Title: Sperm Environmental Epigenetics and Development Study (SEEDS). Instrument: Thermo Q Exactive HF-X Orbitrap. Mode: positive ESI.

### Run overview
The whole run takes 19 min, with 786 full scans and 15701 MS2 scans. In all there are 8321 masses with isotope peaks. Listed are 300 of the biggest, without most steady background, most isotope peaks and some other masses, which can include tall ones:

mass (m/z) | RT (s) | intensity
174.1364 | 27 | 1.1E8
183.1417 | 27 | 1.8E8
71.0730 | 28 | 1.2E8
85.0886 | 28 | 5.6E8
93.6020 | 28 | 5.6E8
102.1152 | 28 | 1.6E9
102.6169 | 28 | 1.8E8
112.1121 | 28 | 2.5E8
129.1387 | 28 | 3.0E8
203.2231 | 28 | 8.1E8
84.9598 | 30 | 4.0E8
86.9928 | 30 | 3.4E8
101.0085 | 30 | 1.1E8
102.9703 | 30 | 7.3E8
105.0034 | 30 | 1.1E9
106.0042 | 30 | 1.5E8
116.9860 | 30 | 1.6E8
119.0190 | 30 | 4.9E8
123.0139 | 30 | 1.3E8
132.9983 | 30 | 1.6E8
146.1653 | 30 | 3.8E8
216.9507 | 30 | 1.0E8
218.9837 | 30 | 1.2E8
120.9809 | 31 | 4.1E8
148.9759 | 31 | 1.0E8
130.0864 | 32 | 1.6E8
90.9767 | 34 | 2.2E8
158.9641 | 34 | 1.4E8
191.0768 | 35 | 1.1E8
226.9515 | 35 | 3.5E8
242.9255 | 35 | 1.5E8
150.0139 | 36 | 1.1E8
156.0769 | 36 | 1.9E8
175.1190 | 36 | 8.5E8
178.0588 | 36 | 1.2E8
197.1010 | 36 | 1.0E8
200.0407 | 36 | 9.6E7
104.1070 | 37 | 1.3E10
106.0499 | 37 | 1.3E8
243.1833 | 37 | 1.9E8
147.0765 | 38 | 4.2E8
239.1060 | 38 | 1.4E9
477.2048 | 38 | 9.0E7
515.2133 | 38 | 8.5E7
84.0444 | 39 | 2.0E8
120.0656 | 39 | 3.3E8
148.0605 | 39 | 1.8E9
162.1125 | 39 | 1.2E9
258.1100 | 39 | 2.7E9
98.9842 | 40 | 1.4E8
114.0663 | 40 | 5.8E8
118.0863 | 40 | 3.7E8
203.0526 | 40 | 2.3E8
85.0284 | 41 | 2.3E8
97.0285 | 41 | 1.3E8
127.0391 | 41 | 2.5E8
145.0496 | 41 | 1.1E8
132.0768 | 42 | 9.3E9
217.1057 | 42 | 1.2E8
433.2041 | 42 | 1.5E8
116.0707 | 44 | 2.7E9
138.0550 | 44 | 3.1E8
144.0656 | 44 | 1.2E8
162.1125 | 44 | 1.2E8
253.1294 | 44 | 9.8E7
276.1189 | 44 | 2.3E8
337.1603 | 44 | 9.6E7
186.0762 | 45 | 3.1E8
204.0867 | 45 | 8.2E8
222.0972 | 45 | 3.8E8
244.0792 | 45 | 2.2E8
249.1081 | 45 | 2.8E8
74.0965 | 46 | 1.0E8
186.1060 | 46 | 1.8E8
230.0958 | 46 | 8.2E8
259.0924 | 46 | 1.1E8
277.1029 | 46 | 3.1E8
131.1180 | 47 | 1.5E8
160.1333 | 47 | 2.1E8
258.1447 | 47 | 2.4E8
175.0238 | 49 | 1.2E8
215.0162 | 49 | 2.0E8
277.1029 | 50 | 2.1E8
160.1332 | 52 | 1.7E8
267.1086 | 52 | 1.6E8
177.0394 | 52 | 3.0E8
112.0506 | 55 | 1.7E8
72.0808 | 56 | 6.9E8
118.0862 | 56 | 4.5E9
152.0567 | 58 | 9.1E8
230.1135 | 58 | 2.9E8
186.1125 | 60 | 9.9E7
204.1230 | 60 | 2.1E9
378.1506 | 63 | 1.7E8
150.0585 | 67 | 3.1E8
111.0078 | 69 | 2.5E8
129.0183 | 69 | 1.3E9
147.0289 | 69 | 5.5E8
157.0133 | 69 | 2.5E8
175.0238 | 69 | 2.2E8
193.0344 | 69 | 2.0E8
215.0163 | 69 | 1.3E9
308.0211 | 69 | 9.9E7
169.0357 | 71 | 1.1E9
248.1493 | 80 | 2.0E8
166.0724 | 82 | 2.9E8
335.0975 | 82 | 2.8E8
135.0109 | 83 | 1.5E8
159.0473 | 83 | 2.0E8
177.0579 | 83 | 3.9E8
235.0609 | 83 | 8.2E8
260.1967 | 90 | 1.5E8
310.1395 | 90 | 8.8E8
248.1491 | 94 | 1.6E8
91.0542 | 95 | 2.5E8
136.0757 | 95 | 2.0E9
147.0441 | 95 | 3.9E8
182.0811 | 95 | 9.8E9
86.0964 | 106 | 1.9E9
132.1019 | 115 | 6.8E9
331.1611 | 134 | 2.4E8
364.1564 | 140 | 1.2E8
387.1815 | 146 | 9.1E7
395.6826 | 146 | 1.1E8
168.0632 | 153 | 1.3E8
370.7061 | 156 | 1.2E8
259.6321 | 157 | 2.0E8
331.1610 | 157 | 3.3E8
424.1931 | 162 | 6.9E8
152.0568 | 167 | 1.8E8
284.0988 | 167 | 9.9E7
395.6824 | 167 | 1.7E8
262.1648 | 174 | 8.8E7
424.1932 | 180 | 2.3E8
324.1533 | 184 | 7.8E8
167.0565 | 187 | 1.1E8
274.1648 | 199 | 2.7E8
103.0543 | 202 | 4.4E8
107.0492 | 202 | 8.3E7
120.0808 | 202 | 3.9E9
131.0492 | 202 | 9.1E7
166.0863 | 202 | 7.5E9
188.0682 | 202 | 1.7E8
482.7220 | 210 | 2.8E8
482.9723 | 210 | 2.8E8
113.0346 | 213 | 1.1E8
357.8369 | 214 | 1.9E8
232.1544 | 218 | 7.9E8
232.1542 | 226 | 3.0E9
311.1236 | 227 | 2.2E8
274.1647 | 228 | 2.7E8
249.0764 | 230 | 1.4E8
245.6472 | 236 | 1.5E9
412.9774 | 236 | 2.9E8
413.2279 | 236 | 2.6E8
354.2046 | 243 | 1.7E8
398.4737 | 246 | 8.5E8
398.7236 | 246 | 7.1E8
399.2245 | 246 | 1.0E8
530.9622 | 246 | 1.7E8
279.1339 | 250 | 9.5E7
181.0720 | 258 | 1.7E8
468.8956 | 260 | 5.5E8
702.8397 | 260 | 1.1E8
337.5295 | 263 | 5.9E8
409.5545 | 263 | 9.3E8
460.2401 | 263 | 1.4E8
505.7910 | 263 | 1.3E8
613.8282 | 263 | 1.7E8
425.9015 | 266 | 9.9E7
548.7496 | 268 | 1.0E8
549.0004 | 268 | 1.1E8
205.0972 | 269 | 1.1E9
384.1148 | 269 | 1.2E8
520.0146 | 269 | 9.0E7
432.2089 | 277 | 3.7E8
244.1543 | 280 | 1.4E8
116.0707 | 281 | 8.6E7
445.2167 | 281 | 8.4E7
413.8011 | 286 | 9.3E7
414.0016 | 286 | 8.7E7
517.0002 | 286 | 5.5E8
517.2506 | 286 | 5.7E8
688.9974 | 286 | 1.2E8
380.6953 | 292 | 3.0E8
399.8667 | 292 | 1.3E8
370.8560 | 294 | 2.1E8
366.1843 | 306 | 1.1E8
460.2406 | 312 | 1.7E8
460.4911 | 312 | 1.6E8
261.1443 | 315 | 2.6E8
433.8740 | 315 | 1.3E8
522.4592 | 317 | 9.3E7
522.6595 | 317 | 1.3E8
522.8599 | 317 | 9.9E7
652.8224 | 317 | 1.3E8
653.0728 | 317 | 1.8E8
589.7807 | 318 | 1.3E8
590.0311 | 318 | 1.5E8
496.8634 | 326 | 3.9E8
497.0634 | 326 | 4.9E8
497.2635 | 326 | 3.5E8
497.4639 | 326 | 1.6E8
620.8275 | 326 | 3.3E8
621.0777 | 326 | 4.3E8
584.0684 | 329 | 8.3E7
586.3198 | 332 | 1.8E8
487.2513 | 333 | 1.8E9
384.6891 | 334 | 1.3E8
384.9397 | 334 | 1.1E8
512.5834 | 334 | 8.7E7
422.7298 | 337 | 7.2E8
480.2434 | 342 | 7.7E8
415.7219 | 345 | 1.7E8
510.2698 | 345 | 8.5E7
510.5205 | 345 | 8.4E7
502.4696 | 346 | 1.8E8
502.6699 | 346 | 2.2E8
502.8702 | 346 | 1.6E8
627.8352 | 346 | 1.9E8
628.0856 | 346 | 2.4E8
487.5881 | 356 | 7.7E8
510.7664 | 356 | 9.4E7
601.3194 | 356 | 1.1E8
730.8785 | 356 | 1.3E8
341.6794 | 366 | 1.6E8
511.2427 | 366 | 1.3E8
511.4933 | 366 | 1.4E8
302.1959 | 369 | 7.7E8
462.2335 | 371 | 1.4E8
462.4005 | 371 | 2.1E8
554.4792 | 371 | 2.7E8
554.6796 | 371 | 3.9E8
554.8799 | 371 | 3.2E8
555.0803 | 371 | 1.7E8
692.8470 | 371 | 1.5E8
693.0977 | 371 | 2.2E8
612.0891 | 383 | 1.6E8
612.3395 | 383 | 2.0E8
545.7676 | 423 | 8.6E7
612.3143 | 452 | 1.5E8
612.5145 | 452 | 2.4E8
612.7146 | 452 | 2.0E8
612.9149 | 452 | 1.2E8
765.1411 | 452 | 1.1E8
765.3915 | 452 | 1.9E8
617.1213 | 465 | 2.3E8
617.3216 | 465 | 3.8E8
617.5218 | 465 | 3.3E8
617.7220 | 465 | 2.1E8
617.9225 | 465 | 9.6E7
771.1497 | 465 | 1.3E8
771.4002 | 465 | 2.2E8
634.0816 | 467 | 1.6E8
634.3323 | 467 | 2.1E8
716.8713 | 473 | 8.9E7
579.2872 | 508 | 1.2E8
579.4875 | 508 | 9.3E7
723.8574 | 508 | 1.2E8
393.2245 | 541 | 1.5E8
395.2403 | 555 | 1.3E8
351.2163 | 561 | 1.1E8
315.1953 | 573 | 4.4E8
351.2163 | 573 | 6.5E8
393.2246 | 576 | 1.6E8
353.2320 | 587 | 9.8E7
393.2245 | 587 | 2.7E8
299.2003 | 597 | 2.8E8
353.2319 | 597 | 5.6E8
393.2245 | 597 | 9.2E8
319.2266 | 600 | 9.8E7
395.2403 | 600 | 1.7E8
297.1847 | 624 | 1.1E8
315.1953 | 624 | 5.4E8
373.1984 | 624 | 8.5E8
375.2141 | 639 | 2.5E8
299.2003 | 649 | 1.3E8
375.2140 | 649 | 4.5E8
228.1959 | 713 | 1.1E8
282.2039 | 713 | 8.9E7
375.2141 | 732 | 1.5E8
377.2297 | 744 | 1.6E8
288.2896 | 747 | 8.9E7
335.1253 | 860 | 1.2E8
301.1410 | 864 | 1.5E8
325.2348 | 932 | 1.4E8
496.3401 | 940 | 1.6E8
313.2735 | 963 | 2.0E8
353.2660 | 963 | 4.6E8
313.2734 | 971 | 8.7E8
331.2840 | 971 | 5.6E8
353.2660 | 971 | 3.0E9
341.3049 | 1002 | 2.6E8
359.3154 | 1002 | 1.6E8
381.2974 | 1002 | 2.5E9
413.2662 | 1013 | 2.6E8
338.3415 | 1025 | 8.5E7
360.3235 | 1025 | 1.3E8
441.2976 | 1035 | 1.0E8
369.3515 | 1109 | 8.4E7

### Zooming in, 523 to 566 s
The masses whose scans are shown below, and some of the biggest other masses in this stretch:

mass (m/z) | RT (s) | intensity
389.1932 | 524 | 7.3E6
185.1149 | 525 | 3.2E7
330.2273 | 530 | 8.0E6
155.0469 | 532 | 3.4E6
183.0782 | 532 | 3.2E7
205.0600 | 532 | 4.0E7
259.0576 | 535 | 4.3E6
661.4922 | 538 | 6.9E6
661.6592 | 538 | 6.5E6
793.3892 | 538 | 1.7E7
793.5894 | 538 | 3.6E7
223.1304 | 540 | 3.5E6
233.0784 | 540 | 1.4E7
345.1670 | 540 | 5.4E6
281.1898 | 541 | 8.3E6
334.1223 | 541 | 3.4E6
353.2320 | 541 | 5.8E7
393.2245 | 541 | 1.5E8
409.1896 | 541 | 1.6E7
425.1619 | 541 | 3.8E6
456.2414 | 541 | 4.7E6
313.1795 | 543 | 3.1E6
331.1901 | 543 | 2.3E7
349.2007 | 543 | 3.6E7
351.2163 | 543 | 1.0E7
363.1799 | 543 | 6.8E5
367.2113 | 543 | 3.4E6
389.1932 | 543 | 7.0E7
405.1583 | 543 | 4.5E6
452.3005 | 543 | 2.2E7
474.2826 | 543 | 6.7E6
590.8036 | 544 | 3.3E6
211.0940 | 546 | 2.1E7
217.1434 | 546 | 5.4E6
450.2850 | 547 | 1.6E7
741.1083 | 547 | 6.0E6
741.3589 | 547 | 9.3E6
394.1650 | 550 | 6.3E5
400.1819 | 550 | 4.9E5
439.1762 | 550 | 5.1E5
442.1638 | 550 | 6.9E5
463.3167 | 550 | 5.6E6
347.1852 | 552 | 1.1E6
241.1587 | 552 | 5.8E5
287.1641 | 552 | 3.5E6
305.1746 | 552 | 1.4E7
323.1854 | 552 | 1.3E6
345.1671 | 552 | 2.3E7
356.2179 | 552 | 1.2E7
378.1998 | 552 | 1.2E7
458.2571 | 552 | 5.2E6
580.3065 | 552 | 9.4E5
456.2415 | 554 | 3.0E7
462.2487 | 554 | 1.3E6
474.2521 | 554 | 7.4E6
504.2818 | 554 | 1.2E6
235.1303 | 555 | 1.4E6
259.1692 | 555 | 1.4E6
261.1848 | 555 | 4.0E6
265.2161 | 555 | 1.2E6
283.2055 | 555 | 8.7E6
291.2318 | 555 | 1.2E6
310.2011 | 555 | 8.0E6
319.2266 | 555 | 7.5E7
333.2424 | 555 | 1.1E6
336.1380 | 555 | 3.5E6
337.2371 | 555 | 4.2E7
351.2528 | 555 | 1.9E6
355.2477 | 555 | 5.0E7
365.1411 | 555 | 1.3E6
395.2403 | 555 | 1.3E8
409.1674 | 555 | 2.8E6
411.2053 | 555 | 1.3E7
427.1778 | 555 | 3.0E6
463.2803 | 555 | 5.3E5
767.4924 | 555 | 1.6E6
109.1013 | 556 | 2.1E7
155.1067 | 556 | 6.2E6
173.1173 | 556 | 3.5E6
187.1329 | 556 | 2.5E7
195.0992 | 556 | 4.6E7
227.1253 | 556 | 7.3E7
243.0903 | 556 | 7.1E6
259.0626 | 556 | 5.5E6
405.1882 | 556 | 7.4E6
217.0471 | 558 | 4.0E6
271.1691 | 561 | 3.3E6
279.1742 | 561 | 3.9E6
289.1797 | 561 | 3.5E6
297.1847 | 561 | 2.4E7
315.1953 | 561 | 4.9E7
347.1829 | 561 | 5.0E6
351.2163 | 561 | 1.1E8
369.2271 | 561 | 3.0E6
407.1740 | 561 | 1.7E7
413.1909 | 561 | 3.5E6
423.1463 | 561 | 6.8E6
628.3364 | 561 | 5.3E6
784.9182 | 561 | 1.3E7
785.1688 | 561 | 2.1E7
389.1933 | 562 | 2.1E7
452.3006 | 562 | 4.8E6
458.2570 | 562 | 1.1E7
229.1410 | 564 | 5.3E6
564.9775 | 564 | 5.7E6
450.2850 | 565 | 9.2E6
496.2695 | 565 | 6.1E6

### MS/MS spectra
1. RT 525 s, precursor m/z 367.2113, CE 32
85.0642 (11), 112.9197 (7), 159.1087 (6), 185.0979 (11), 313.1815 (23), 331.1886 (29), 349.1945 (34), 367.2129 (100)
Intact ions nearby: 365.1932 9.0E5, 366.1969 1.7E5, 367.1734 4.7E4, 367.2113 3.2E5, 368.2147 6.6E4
Composition C20H31O6+; not identified further. This ion alone may not settle the call.

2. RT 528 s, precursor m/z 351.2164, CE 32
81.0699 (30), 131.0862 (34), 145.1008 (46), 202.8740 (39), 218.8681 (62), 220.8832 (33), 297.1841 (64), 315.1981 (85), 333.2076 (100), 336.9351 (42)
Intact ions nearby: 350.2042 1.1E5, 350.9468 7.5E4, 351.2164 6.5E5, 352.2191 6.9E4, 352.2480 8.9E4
Precursor loses 3 H2O to 297.1841. Likely formula C20H30O5 ([M+H]+, ion C20H31O5+).

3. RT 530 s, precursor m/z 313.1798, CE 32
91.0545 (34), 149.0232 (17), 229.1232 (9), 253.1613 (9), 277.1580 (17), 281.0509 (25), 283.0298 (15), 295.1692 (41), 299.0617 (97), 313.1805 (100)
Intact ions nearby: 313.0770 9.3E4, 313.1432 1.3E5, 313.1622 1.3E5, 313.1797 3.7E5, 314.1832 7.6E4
Precursor loses H2O to 295.1692. By mass alone: 91.0545 C7H7+. Commonly read as 91.0545 (benzyl or tropylium), though other structures fit. The spectrum may be mixed.

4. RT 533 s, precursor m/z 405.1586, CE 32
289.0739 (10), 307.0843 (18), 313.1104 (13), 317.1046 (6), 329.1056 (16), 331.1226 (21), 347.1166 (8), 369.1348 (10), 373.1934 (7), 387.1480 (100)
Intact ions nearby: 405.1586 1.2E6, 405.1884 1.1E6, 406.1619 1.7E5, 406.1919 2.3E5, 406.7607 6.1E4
Precursor loses H2O to 387.1480. The spectrum may be mixed.

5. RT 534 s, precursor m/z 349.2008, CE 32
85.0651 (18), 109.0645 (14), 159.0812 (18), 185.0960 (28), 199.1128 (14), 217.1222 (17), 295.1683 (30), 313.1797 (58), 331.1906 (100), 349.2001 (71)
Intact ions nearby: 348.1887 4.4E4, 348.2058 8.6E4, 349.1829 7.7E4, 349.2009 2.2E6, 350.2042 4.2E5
Precursor loses H2O to 331.1906, 2 H2O to 313.1797, 3 H2O to 295.1683. Likely formula C20H28O5 ([M+H]+, ion C20H29O5+).

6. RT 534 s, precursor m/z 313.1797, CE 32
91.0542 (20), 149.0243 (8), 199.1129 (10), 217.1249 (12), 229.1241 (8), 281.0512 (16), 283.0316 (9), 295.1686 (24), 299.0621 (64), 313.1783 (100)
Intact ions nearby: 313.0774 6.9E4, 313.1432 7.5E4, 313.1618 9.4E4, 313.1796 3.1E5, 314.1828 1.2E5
Precursor loses H2O to 295.1686. By mass alone: 91.0542 C7H7+. Commonly read as 91.0542 (benzyl or tropylium), though other structures fit.

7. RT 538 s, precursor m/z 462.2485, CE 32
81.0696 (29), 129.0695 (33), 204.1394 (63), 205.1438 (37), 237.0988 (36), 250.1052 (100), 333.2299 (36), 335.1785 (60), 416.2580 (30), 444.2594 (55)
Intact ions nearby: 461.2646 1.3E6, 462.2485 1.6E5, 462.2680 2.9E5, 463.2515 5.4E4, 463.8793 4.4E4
By mass alone: 129.0695 C10H9+, 81.0696 C6H9+. The spectrum may be mixed.

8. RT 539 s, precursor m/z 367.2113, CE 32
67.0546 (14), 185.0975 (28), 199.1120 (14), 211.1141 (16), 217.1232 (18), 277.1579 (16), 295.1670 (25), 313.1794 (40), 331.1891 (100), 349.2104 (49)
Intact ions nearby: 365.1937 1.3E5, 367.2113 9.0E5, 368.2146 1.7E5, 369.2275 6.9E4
Precursor loses 3 H2O to 313.1794. Likely formula C20H30O6 ([M+H]+, ion C20H31O6+).

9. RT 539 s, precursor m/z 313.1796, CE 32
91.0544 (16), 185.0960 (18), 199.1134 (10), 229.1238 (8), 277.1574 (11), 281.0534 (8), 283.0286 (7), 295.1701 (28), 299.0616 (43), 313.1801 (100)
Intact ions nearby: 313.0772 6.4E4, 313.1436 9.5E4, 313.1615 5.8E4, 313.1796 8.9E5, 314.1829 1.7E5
Precursor loses H2O to 295.1701. By mass alone: 91.0544 C7H7+. Commonly read as 91.0544 (benzyl or tropylium), though other structures fit.

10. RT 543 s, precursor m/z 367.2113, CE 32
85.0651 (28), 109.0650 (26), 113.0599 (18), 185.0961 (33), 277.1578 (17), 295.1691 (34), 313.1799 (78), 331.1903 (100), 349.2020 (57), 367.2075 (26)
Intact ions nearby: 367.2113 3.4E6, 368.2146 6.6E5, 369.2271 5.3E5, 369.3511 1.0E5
Likely formula C20H30O6 ([M+H]+, ion C20H31O6+).

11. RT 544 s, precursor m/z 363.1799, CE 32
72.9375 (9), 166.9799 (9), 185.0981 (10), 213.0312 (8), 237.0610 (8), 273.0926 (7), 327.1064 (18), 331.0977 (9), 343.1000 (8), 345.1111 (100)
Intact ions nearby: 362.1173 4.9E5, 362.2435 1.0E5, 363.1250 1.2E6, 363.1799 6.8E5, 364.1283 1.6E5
Not annotated. The spectrum may be mixed.

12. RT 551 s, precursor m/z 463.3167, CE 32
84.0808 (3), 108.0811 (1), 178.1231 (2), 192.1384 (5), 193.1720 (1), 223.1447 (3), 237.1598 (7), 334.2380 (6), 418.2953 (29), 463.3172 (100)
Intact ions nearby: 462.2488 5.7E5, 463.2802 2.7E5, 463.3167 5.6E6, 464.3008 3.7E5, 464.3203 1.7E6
Precursor loses CH3NO to 418.2953. Best ion formula, uncertain: C26H43N2O5+.

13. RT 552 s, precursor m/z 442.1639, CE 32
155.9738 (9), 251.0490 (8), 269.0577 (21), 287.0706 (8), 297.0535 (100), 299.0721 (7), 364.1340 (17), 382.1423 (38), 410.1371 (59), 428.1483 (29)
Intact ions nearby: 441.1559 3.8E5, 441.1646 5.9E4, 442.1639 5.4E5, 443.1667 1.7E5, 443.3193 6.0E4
Precursor loses CH4O to 410.1371, C2H4O2 to 382.1423.

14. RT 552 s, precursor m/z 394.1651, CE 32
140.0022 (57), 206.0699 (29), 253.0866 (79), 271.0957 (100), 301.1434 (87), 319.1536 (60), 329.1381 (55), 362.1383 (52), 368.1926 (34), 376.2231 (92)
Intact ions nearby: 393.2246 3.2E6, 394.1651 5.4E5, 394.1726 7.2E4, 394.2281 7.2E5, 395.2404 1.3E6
Probably not a sample metabolite as such: calcium adduct ion, CaC14H31N4O4Cl+. The spectrum may be mixed.

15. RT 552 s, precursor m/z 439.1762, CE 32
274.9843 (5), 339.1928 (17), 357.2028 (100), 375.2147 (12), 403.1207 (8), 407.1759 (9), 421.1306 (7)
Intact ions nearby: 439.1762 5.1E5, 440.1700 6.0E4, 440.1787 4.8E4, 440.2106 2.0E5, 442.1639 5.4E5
Best ion formula, uncertain: C18H27N6O5S+. This ion alone may not settle the call.

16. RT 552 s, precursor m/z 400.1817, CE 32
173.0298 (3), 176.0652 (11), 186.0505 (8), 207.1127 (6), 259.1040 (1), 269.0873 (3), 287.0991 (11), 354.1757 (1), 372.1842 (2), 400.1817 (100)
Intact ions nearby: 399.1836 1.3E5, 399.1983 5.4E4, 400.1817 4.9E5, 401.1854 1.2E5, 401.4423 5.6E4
Precursor loses CH2O2 to 354.1757.

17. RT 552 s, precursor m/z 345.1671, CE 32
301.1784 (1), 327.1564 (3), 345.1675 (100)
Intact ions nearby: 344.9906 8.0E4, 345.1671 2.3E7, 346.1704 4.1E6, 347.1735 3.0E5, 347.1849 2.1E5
Precursor loses H2O to 327.1564, CO2 to 301.1784. Likely formula C18H26O5 ([M+Na]+, ion C18H26NaO5+). This ion alone may not settle the call.

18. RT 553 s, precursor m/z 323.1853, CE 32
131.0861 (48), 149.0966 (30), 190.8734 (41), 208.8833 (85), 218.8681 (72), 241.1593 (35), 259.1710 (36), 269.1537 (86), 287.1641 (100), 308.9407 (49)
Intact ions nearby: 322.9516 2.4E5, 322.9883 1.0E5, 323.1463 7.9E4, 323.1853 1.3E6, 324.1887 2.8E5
Appears at about the same time as scan 17, and the two masses fit one molecule, C18H26O5, as [M+Na]+ there and [M+H]+ here. The ion is then C18H27O5+.

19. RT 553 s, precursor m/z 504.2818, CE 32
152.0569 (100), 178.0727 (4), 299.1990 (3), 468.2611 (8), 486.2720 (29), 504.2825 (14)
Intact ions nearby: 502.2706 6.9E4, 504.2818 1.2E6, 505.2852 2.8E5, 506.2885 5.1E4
Precursor loses H2O to 486.2720. Likely formula C25H37N5O6 ([M+H]+, ion C25H38N5O6+).
Ranked candidates for C25H37N5O6 [M+H]+: O=C(CCCCCCC1C(=O)CC(O)C1C=CC(O)CCCCCO)Nc1nc2[nH]cnc2c(=O)[nH]1 (in silico), p=0.14; something else, p=0.86

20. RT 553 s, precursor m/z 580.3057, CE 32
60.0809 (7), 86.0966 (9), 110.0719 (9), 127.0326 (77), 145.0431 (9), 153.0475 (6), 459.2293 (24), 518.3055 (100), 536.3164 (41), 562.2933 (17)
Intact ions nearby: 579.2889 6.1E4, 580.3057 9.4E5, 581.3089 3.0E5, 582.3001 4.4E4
Precursor loses CO2 to 536.3164. By mass alone: 86.0966 C5H12N+, 60.0809 C3H10N+. Ranked ion formulas (unconfirmed): C29H46N3O7S+, score 0.84. The first would be C29H45N3O7S as [M+H]+.

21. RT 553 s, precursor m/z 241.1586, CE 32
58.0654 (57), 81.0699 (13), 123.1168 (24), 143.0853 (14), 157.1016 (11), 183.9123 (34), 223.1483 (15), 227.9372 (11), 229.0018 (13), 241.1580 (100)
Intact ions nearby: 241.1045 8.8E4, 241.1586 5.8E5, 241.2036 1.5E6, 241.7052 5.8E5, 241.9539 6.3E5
Best ion formula, uncertain: C17H21O+. Possibly formed in the source. The spectrum may be mixed.

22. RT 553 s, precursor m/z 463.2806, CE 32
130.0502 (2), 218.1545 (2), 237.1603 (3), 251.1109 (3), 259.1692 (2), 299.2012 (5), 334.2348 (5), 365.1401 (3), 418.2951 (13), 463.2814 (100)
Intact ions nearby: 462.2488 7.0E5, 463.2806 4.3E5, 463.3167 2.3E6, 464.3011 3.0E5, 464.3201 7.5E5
Best ion formula, uncertain: C25H39N2O6+. The spectrum may be mixed.

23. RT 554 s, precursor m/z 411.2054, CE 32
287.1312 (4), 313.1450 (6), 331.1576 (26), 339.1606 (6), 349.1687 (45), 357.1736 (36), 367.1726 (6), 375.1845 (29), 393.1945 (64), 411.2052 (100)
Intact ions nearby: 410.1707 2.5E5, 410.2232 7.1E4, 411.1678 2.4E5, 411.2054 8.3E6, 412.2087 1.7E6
Precursor loses H2O to 393.1945, 2 H2O to 375.1845, 3 H2O to 357.1736.

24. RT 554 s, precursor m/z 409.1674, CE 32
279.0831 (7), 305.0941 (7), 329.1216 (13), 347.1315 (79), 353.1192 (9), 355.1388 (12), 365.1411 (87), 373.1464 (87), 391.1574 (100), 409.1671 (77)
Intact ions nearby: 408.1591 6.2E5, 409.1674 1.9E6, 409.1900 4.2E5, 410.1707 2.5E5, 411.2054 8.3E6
Precursor loses H2O to 391.1574, 2 H2O to 373.1464. Ranked ion formulas (unconfirmed): C19H23F2N4O4+, score 0.29.

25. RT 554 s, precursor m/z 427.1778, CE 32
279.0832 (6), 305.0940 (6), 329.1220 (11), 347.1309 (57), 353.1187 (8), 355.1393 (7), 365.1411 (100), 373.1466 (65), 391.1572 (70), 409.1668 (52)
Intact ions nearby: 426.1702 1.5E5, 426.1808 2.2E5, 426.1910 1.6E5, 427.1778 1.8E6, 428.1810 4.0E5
Precursor loses H2O to 409.1668, 2 H2O to 391.1572, 3 H2O to 373.1466.

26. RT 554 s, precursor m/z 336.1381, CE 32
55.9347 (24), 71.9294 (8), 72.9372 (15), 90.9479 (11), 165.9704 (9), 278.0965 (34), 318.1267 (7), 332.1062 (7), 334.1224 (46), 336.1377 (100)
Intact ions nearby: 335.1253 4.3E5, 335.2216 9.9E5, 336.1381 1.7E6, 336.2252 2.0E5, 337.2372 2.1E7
Probably not a sample metabolite as such: iron adduct ion, FeC17H28O3+.

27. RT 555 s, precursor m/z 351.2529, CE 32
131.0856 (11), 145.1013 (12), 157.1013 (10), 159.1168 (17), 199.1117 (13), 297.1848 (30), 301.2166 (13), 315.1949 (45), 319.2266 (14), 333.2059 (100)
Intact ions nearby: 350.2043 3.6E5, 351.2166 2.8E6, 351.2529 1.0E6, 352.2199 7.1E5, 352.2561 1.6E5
Best ion formula, uncertain: C21H35O4+. Some main peaks are unassigned, so the spectrum may be mixed. The spectrum may be mixed.

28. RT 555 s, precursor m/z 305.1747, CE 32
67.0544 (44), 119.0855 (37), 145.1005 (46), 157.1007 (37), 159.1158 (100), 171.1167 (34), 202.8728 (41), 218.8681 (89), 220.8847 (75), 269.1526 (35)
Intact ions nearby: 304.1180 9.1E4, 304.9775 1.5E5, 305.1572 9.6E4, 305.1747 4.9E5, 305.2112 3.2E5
Precursor loses 2 H2O to 269.1526, C6H10O4 to 159.1158. Composition C18H25O4+; not identified further. The spectrum may be mixed.

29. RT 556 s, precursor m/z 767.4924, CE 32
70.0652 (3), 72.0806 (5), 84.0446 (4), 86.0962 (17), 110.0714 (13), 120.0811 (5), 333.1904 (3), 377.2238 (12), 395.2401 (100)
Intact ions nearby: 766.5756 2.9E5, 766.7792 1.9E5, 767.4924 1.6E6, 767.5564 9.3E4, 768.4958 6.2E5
By mass alone: 110.0714 C5H8N3+, 86.0962 C5H12N+, 72.0806 C4H10N+. Commonly read as 86.0962 (leucine or isoleucine immonium), though other structures fit.

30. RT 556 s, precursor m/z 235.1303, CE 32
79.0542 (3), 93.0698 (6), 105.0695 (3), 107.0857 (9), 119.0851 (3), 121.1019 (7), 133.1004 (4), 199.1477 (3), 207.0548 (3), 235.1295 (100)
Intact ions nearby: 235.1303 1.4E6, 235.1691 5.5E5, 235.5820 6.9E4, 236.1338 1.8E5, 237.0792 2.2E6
Best ion formula, uncertain: C12H20NaO3+.

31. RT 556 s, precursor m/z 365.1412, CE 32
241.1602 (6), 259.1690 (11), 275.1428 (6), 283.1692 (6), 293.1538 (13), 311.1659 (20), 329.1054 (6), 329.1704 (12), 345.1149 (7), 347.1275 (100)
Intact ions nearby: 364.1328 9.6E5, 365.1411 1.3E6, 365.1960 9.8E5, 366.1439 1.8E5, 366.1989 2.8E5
Unassigned.

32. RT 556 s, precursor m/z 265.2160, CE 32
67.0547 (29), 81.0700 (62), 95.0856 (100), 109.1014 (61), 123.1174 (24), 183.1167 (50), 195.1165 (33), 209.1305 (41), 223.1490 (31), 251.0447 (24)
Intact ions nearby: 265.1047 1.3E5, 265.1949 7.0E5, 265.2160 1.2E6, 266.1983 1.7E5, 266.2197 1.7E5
Composition C17H29O2+; not identified further.

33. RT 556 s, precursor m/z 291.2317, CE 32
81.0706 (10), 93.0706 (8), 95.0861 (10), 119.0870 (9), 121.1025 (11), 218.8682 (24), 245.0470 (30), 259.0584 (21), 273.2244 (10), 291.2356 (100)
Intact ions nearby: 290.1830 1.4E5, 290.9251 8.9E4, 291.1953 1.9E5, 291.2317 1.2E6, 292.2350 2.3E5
By mass alone: 95.0861 C7H11+.

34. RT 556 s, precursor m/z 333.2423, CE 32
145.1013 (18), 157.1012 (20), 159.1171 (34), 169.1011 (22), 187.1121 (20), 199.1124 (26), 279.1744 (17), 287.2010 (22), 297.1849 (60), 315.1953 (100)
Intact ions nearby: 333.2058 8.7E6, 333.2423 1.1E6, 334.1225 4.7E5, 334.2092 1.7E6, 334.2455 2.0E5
Best ion formula, uncertain: C21H33O3+. The spectrum may be mixed.

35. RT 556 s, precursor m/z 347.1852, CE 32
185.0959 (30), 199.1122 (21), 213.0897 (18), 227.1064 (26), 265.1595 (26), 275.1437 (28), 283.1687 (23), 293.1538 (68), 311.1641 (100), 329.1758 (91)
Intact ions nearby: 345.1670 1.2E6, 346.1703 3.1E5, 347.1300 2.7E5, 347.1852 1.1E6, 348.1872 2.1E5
Composition C20H27O5+; not identified further.

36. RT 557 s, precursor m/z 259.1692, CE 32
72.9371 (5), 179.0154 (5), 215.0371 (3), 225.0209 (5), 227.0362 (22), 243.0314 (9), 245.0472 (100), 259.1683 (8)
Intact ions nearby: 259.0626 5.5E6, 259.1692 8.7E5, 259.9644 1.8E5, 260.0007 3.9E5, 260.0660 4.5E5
Composition C17H23O2+; not identified further. This scan alone may not settle the call. Some main peaks are unassigned, so the spectrum may be mixed. The spectrum may be mixed.

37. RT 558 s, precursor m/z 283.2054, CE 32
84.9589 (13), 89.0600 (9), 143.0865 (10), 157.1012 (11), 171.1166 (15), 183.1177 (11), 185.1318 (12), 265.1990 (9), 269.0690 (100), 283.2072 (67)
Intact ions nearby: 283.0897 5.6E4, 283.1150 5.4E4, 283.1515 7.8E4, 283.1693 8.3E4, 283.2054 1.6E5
Best ion formula, uncertain: C20H27O+. The spectrum may be mixed.

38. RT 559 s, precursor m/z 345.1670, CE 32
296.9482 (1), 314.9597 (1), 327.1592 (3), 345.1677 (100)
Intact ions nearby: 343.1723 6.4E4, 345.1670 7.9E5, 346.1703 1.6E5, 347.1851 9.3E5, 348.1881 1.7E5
Composition C18H26NaO5+; not identified further. This scan alone may not settle the call.

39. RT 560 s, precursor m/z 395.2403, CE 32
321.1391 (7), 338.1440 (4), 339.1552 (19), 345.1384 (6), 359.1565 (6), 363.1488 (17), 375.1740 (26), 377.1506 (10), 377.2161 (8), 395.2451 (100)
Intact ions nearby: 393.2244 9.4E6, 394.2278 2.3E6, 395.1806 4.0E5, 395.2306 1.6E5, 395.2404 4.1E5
No confident match or formula. The spectrum may be mixed.

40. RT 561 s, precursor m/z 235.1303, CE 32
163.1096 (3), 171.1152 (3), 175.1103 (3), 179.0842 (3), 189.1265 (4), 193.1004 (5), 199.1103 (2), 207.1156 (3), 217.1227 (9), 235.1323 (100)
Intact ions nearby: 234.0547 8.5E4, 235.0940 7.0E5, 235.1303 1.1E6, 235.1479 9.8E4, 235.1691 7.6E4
Precursor loses 2 H2O to 199.1103, C2H4O2 to 175.1103, CH2O2 + H2O to 171.1152.

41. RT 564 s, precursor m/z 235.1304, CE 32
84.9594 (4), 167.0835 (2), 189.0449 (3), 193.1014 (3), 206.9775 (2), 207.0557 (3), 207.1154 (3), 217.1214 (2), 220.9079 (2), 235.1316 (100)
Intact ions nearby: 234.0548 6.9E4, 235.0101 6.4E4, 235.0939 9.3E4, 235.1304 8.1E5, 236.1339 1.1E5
Best ion formula, uncertain: C12H20NaO3+. This scan alone may not settle the call.

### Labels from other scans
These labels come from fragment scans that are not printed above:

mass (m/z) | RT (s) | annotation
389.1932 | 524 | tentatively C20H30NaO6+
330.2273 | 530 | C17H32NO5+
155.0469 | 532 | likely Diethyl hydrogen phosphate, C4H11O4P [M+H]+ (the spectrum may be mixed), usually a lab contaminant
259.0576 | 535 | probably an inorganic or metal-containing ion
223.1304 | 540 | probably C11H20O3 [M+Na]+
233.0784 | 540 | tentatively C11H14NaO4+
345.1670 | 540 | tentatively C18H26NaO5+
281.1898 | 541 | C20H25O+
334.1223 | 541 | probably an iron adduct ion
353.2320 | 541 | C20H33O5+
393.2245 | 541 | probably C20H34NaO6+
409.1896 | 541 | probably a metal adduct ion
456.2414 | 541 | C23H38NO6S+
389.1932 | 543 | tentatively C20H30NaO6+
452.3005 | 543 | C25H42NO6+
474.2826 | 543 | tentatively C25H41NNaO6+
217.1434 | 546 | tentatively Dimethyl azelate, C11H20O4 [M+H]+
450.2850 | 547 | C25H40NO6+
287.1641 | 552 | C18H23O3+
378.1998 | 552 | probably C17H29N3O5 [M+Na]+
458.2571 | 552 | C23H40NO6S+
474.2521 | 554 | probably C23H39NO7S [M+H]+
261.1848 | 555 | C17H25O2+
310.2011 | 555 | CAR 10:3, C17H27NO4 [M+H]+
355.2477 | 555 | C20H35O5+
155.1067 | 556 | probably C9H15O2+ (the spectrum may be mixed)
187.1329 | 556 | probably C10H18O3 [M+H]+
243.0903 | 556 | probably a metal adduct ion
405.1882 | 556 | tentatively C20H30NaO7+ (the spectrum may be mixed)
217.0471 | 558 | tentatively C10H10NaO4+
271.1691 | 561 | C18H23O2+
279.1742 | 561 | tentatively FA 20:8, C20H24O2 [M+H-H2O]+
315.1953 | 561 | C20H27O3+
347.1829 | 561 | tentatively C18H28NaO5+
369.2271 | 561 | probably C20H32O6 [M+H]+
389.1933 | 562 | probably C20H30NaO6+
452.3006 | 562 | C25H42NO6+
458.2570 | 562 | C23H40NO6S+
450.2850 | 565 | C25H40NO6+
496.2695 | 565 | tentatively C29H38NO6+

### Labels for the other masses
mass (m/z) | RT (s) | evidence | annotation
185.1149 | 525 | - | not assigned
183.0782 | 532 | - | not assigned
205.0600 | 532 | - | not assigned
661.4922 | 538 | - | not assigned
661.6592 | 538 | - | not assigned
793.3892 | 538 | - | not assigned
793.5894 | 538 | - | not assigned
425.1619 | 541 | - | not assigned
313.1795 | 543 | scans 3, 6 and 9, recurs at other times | not assigned (perhaps background, or a peak's tail)
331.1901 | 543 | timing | probably [M+H-H2O]+ of the molecule that gives 349.2007 (C20H28O5)
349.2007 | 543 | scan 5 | probably C20H28O5 [M+H]+
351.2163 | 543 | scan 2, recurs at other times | probably C20H30O5 [M+H]+ (perhaps background, or a peak's tail)
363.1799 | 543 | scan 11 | not assigned
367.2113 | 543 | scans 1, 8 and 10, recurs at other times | probably C20H30O6 [M+H]+ (perhaps background, or a peak's tail)
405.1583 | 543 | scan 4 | not assigned
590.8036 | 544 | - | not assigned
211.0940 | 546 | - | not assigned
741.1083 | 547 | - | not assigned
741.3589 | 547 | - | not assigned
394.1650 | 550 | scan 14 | probably a calcium adduct ion
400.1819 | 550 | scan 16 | not assigned
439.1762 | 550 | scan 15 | tentatively C18H27N6O5S+
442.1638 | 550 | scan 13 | not assigned
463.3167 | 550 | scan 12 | tentatively C26H43N2O5+
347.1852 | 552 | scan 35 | C20H27O5+
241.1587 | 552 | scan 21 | tentatively C17H21O+ (the spectrum may be mixed)
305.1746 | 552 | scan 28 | C18H25O4+ (the spectrum may be mixed)
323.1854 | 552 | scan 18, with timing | probably [M+H]+ of the molecule that gives 345.1671 (C18H26O5)
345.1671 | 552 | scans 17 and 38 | probably C18H26O5 [M+Na]+
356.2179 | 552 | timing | probably [M+H]+ of the molecule that gives 378.1998 (C17H29N3O5)
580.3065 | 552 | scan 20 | not assigned
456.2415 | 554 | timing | probably [M+H-H2O]+ of the molecule that gives 474.2521 (C23H39NO7S)
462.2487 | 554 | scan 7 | not assigned
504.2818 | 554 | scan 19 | probably C25H37N5O6 [M+H]+
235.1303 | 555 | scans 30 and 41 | tentatively C12H20NaO3+
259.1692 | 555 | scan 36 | probably C17H23O2+ (the spectrum may be mixed)
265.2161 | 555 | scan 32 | probably C17H29O2+
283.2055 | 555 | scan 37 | tentatively C20H27O+ (the spectrum may be mixed)
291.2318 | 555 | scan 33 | not assigned
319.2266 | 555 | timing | probably [M+H-2H2O]+ of the molecule that gives 355.2477 (C20H34O5)
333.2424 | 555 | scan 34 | tentatively C21H33O3+ (the spectrum may be mixed)
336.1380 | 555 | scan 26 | probably an iron adduct ion
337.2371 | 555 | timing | probably [M+H-H2O]+ of the molecule that gives 355.2477 (C20H34O5)
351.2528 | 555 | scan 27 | tentatively C21H35O4+ (the spectrum may be mixed)
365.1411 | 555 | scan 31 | not assigned
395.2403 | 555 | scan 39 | not assigned
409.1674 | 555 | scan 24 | not assigned
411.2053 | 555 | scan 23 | not assigned
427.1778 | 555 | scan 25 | not assigned
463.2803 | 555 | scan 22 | tentatively C25H39N2O6+ (the spectrum may be mixed)
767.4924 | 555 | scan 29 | not assigned
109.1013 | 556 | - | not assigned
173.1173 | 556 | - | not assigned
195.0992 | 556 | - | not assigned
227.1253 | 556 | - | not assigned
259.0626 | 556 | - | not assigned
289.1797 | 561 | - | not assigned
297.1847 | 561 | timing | probably [M+H]+ of the molecule that gives 279.1742 (tentatively FA 20:8)
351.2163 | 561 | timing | probably [M+H-H2O]+ of the molecule that gives 369.2271 (C20H32O6)
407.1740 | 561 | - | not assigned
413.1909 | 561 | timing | probably [M+2Na-H]+ of the molecule that gives 369.2271 (C20H32O6)
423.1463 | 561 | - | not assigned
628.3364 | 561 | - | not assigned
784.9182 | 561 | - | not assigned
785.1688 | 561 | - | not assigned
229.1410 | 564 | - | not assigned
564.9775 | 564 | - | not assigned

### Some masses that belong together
- At 543 s, 2 masses probably come from one molecule, C20H28O5: 349.2007 [M+H]+ and 331.1901 [M+H-H2O]+.
- At 552 s, 2 masses probably come from one molecule, C18H26O5: 345.1671 [M+Na]+ and 323.1854 [M+H]+.
- At 552 s, 2 masses probably come from one molecule, C17H29N3O5: 378.1998 [M+Na]+ and 356.2179 [M+H]+.
- At 554 s, 2 masses probably come from one molecule, C23H39NO7S: 474.2521 [M+H]+ and 456.2415 [M+H-H2O]+.
- At 555 s, 3 masses probably come from one molecule, C20H34O5: 355.2477 [M+H]+, 337.2371 [M+H-H2O]+ and 319.2266 [M+H-2H2O]+.
- At 561 s, 2 masses probably come from one molecule, tentatively FA 20:8 (C20H24O2): 279.1742 [M+H-H2O]+ and 297.1847 [M+H]+.
- At 561 s, 3 masses probably come from one molecule, C20H32O6: 369.2271 [M+H]+, 351.2163 [M+H-H2O]+ and 413.1909 [M+2Na-H]+.